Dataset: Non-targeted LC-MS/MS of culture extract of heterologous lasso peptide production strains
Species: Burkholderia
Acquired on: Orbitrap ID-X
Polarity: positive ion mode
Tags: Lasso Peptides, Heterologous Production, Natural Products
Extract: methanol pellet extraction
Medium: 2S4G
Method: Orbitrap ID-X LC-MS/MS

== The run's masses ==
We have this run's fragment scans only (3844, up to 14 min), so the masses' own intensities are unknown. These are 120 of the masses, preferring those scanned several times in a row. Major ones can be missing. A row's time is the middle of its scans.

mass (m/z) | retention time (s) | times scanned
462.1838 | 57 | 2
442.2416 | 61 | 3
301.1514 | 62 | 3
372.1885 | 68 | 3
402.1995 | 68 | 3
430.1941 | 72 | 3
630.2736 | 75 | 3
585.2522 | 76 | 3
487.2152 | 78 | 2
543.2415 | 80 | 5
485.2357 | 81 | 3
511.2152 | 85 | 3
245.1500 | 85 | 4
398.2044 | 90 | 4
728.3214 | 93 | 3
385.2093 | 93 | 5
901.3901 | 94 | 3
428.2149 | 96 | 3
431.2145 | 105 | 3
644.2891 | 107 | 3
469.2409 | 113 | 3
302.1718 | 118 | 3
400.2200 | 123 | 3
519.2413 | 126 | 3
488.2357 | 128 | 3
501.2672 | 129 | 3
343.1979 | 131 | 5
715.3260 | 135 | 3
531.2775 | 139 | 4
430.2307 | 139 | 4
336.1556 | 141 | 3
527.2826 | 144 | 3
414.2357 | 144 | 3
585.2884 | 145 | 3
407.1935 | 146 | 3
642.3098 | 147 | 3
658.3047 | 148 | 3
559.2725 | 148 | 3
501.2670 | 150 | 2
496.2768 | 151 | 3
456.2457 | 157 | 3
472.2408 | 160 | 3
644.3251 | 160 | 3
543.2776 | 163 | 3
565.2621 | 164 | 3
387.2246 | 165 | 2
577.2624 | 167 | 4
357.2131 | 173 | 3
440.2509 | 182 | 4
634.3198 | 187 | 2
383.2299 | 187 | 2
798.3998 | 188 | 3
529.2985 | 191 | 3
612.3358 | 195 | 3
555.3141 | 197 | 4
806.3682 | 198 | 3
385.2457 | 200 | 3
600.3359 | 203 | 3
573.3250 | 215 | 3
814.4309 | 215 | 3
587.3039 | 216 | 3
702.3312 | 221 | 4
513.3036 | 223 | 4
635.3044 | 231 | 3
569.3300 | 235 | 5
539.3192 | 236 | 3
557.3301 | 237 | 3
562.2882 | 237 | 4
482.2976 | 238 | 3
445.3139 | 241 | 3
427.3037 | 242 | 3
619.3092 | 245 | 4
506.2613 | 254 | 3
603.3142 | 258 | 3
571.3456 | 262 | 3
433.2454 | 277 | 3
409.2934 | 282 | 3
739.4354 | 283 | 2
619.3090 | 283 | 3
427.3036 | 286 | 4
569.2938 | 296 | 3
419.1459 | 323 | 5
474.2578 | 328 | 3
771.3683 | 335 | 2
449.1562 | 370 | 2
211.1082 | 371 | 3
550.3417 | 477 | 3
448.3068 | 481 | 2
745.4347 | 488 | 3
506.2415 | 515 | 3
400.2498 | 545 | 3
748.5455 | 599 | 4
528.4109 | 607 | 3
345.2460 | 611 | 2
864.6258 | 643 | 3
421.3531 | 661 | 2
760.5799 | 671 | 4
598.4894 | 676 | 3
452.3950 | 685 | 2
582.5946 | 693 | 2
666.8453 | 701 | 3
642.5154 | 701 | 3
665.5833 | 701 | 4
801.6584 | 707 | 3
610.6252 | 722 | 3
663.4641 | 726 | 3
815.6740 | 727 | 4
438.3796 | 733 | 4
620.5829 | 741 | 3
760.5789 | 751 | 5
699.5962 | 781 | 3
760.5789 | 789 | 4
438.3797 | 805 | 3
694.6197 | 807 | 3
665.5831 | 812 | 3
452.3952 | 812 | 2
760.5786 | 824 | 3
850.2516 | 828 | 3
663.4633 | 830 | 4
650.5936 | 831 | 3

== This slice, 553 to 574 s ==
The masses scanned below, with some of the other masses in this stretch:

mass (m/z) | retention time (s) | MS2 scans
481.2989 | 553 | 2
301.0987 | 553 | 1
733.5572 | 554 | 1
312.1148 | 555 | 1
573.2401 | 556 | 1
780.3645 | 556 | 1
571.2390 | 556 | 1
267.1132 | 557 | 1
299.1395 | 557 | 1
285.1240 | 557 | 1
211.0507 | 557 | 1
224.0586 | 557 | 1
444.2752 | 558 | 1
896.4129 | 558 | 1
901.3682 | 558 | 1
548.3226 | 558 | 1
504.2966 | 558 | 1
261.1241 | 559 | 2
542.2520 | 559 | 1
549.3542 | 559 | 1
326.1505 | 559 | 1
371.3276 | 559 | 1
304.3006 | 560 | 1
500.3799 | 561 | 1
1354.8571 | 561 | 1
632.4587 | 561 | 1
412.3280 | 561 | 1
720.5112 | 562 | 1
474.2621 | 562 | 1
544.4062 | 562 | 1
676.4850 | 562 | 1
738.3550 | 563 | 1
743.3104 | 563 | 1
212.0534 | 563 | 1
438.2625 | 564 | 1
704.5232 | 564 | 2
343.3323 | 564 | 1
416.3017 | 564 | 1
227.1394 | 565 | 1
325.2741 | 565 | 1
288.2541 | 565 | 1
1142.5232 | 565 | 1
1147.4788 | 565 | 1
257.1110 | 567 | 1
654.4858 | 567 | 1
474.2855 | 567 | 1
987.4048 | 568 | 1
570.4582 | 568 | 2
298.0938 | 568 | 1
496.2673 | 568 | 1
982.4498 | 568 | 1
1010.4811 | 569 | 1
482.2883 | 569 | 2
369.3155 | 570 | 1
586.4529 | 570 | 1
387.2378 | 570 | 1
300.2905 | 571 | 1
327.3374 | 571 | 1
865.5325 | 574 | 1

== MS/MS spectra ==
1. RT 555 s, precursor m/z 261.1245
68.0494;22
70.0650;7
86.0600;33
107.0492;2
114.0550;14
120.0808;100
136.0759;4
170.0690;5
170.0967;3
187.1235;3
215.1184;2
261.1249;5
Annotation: Likely formula C14H16N2O3 ([M+H]+, ion C14H17N2O3+). Estimated probability 0.92.

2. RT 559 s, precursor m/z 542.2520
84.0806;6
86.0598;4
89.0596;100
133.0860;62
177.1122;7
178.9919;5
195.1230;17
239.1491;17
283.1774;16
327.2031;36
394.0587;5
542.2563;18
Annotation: Composition C28H41KNO7+; not identified further. Another ion of the same compound would help confirm this. Estimated probability 0.95.

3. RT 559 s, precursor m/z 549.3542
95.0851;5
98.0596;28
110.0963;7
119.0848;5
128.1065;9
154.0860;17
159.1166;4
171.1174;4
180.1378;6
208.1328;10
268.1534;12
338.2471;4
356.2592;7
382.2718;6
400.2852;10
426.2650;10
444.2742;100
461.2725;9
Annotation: Composition C30H49N2O7+; not identified further. Estimated probability 0.97.

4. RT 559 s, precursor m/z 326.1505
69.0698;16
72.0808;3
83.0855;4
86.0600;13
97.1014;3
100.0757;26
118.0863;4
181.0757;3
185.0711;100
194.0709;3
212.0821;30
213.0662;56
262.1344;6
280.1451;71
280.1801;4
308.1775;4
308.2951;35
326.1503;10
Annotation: Likely formula C18H19N3O3 ([M+H]+, ion C18H20N3O3+). Estimated probability 0.98.

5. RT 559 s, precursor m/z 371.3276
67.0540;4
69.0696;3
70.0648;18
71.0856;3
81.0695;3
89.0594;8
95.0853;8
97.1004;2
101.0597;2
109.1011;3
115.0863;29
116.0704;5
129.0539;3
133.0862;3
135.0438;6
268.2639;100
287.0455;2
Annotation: Composition C21H43N2O3+; not identified further. Estimated probability 0.99.

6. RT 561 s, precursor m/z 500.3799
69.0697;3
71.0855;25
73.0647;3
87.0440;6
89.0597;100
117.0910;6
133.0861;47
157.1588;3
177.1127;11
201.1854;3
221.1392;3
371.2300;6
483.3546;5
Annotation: [M+NH4]+ of C24H50O9; best candidate, uncertain: CCCCCCCCOCCOCCOCCOCCOCCOCCOCCOCCO. Estimated probability 0.65.
Structure candidates for C24H50O9 [M+NH4]+, most likely first:
  CCCCCCCCOCCOCCOCCOCCOCCOCCOCCOCCO (65%)
  other (35%)

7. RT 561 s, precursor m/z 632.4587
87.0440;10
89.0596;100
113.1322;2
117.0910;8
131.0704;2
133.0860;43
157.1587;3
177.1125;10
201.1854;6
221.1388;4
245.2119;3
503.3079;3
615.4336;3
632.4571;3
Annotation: [M+NH4]+ of C30H62O12; best candidate, uncertain: CCCCCCCCOCCOCCOCCOCCOCCOCCOCCOCCOCCOCCOCCO. Estimated probability 0.61.
Structure candidates for C30H62O12 [M+NH4]+, most likely first:
  CCCCCCCCOCCOCCOCCOCCOCCOCCOCCOCCOCCOCCOCCO (61%)
  other (39%)

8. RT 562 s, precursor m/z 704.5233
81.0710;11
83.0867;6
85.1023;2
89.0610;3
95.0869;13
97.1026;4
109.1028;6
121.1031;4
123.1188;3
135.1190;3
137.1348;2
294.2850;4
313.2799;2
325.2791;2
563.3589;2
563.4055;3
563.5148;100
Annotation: Composition C38H75NO8P+; not identified further. Estimated probability 0.91.

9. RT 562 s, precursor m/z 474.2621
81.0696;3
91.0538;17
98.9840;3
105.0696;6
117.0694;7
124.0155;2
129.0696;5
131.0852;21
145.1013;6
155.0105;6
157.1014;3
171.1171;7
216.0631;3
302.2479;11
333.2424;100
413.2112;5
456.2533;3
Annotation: Lipid: LPE 18:4 (C23H40NO7P, [M+H]+).

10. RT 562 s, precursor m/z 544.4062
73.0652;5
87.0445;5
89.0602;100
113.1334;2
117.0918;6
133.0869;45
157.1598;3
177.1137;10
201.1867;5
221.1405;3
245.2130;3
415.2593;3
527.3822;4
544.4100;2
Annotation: [M+NH4]+ of C26H54O10; best candidate, uncertain: CCCCCCCCOCCOCCOCCOCCOCCOCCOCCOCCOCCO. Estimated probability 0.66. Class: Organooxygen compounds.
Structure candidates for C26H54O10 [M+NH4]+, most likely first:
  CCCCCCCCOCCOCCOCCOCCOCCOCCOCCOCCOCCO (66%)
  CCCCC(CC)COCCOCCOCCOCCOCCOCCOCCOCCOCCO (4%)
  other (30%)

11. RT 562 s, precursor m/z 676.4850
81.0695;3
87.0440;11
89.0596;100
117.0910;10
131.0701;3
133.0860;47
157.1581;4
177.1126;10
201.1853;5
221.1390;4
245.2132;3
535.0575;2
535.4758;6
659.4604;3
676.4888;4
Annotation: [M+NH4]+ of C32H66O13; best candidate, uncertain: CCCCCCCCOCCOCCOCCOCCOCCOCCOCCOCCOCCOCCOCCOCCO. Estimated probability 0.69. Class: Organooxygen compounds.
Structure candidates for C32H66O13 [M+NH4]+, most likely first:
  CCCCCCCCOCCOCCOCCOCCOCCOCCOCCOCCOCCOCCOCCOCCO (69%)
  other (31%)

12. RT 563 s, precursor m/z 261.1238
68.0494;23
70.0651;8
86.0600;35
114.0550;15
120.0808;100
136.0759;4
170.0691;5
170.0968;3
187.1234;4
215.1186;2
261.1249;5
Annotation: Likely formula C14H16N2O3 ([M+H]+, ion C14H17N2O3+). Estimated probability 0.92.

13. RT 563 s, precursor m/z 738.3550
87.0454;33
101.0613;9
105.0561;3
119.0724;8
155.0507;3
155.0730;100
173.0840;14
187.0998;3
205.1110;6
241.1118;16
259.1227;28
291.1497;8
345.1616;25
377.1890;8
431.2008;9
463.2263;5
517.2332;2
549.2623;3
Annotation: Composition C33H56NO17+; not identified further. Estimated probability 0.97.

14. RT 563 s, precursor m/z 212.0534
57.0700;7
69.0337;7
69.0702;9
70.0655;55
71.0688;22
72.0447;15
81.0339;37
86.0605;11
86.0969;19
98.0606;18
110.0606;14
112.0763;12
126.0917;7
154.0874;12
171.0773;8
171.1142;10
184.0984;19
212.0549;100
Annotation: Small ions: 110.0606 C6H8NO+, 98.0606 C5H8NO+, 81.0339 C5H5O+, 72.0447 C3H6NO+, 70.0655 C4H8N+. Possible markers: 70.0655 (proline immonium). Formula: undetermined. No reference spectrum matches.

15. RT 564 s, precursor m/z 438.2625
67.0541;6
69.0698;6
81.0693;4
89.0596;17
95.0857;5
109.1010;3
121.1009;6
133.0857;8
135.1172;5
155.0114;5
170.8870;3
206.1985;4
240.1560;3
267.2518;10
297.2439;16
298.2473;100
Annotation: Neutral losses: C2H8NO4P to 297.2439. Ion formula probably C20H41NO7P+.

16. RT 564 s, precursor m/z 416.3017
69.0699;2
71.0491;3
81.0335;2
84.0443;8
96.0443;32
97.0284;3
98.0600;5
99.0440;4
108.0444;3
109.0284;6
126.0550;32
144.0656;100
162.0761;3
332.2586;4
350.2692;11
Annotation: Ion formula probably C22H42NO6+. Estimated probability 0.66.

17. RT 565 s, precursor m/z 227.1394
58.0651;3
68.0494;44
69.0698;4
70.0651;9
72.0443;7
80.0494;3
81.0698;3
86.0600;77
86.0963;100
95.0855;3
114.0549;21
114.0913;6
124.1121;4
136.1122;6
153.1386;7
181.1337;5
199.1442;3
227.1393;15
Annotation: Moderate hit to cyclo(L-Leu-L-4-Hyp), CC(C)CC1NC(=O)C2CC(O)CN2C1=O; C11H18N2O3 as [M+H]+. The formula is firmer than the structure.

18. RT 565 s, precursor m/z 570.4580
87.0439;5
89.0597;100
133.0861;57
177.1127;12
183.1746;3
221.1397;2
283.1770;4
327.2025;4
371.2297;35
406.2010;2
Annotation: Likely formula C29H60O9 ([M+NH4]+, ion C29H64NO9+). Estimated probability 0.96.
Structure candidates for C29H60O9 [M+NH4]+, most likely first:
  CCCCCCCCCCCC(C)OCCOCCOCCOCCOCCOCCOCCOCCO (26%)
  CCCCCCCCCCCCCOCCOCCOCCOCCOCCOCCOCCOCCO (14%)
  CCCCCCCCCCC(CC)OCCOCCOCCOCCOCCOCCOCCOCCO (in silico) (4%)
  CCCCCCC(CCCCCC)OCCOCCOCCOCCOCCOCCOCCOCCO (in silico) (3%)
  other (53%)

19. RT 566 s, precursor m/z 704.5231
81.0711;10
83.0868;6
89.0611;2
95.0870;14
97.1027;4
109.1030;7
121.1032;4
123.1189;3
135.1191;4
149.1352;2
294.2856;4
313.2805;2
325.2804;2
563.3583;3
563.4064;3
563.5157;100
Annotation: Composition C38H75NO8P+; not identified further. Estimated probability 0.91.

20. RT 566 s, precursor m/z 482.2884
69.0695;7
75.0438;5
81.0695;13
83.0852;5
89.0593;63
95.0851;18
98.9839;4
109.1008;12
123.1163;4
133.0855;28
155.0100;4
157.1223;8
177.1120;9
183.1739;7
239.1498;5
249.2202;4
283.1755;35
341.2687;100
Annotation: Composition C22H45NO8P+; not identified further. Estimated probability 1.00.

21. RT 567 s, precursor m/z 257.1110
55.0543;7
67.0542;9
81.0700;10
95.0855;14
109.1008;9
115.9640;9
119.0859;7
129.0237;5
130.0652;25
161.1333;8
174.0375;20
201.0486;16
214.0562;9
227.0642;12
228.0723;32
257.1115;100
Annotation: Likely formula C15H16N2S ([M+H]+, ion C15H17N2S+). Estimated probability 0.94.
Structure candidates for C15H16N2S [M+H]+, most likely first:
  CCC(C)c1nc(-c2c[nH]c3ccccc23)cs1 (in silico) (20%)
  other (80%)

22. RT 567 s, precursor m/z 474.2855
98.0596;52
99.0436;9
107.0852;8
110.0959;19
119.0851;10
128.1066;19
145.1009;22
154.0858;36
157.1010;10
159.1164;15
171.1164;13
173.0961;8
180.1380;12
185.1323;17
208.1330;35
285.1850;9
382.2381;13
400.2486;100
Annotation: Composition C27H40NO6+; not identified further. Estimated probability 0.99.

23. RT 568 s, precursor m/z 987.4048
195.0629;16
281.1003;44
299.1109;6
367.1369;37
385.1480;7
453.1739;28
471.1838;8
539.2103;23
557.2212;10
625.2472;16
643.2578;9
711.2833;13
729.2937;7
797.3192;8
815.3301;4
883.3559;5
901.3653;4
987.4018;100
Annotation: Likely formula C44H68O23 ([M+Na]+, ion C44H68NaO23+). Estimated probability 0.97.
Structure candidates for C44H68O23 [M+Na]+, most likely first:
  CC(O)CC(=O)OC(C)CC(=O)OC(C)CC(=O)OC(C)CC(=O)OC(C)CC(=O)OC(C)CC(=O)OC(C)CC(=O)OC(C)CC(=O)OC(C)CC(=O)OC(C)CC(=O)OC(C)CC(=O)O (in silico) (20%)
  other (80%)

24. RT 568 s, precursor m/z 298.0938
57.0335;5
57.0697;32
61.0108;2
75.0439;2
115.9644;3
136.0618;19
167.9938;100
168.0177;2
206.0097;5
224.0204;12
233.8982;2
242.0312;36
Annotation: Likely formula C14H19NO2S2 ([M+H]+, ion C14H20NO2S2+). Estimated probability 1.00.
Structure candidates for C14H19NO2S2 [M+H]+, most likely first:
  CC(C)(C)OCC(O)CSc1nc2ccccc2s1 (in silico) (16%)
  other (84%)

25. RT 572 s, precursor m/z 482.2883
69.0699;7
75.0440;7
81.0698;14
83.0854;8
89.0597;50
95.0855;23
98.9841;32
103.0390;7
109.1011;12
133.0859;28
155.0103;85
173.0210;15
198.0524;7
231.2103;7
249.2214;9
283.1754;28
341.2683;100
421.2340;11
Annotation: Composition C22H45NO8P+; not identified further. Estimated probability 1.00.

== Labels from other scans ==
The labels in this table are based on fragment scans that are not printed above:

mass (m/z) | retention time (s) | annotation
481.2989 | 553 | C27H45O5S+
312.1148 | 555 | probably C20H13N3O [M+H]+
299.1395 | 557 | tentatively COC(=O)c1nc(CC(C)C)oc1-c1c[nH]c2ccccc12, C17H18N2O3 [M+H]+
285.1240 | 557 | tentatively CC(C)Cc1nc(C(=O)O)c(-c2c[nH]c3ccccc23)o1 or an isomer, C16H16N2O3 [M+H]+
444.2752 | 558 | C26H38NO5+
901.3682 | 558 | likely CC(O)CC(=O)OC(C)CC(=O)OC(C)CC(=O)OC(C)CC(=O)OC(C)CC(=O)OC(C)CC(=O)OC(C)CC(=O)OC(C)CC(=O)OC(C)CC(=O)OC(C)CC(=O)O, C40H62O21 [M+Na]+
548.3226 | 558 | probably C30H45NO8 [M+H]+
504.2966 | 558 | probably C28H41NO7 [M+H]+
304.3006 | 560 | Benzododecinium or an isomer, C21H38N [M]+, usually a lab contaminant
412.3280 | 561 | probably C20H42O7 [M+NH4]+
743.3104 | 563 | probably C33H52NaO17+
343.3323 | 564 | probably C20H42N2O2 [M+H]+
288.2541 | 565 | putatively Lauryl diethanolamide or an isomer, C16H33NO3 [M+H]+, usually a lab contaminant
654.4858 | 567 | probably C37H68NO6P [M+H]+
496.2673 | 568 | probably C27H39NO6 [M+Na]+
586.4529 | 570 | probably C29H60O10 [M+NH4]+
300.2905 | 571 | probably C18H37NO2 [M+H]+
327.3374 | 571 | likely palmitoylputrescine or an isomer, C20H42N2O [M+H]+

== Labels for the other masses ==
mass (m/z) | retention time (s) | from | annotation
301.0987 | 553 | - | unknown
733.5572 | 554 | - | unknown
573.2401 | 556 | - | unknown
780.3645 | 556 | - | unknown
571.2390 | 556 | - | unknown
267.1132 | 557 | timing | probably [M+H-H2O]+ of the molecule that gives 285.1240 (tentatively CC(C)Cc1nc(C(=O)O)c(-c2c[nH]c3ccccc23)o1 or an isomer)
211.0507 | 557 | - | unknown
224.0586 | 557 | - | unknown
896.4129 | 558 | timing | probably [M+NH4]+ of the molecule that gives 901.3682 (C40H62O21)
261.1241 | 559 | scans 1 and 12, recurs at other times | probably C14H16N2O3 [M+H]+ (perhaps background, or a peak's tail)
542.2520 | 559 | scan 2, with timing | probably [M+K]+ of the molecule that gives 504.2966 (C28H41NO7)
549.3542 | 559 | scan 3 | C30H49N2O7+
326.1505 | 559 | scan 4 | probably C18H19N3O3 [M+H]+
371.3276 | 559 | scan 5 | C21H43N2O3+
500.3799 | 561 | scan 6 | tentatively CCCCCCCCOCCOCCOCCOCCOCCOCCOCCOCCO, C24H50O9 [M+NH4]+, usually a lab contaminant
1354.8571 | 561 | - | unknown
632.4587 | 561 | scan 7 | tentatively CCCCCCCCOCCOCCOCCOCCOCCOCCOCCOCCOCCOCCOCCO, C30H62O12 [M+NH4]+, usually a lab contaminant
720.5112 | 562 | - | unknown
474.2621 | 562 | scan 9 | LPE 18:4, C23H40NO7P [M+H]+
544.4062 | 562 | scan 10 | tentatively CCCCCCCCOCCOCCOCCOCCOCCOCCOCCOCCOCCO, C26H54O10 [M+NH4]+, usually a lab contaminant
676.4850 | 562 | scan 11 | tentatively CCCCCCCCOCCOCCOCCOCCOCCOCCOCCOCCOCCOCCOCCOCCO, C32H66O13 [M+NH4]+, usually a lab contaminant
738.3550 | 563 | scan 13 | C33H56NO17+
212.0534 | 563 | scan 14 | unknown
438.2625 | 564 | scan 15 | tentatively C20H41NO7P+
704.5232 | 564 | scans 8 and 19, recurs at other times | C38H75NO8P+ (perhaps background, or a peak's tail)
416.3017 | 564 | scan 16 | tentatively C22H42NO6+
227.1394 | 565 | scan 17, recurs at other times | tentatively cyclo(L-Leu-L-4-Hyp) or an isomer, C11H18N2O3 [M+H]+ (perhaps background, or a peak's tail)
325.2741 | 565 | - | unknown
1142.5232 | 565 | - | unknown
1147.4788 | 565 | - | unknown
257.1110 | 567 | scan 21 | probably C15H16N2S [M+H]+
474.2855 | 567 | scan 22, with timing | probably [M+H]+ of the molecule that gives 496.2673 (C27H39NO6)
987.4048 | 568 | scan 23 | probably C44H68O23 [M+Na]+
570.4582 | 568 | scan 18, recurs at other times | probably C29H60O9 [M+NH4]+ (perhaps background, or a peak's tail)
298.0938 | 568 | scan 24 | probably C14H19NO2S2 [M+H]+
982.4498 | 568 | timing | probably [M+NH4]+ of the molecule that gives 987.4048 (C44H68O23)
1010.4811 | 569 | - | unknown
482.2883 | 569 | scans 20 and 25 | C22H45NO8P+
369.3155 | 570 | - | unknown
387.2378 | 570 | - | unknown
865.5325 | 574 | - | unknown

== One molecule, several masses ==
- At 557 s, 2 masses probably come from one molecule, tentatively CC(C)Cc1nc(C(=O)O)c(-c2c[nH]c3ccccc23)o1 or an isomer (C16H16N2O3): 285.1240 [M+H]+ and 267.1132 [M+H-H2O]+.
- At 558 s, 2 masses probably come from one molecule, likely CC(O)CC(=O)OC(C)CC(=O)OC(C)CC(=O)OC(C)CC(=O)OC(C)CC(=O)OC(C)CC(=O)OC(C)CC(=O)OC(C)CC(=O)OC(C)CC(=O)OC(C)CC(=O)O (C40H62O21): 901.3682 [M+Na]+ and 896.4129 [M+NH4]+.
- At 558 s, 2 masses probably come from one molecule, C28H41NO7: 504.2966 [M+H]+ and 542.2520 [M+K]+.
- At 568 s, 2 masses probably come from one molecule, C44H68O23: 987.4048 [M+Na]+ and 982.4498 [M+NH4]+.
- At 568 s, 2 masses probably come from one molecule, C27H39NO6: 496.2673 [M+Na]+ and 474.2855 [M+H]+.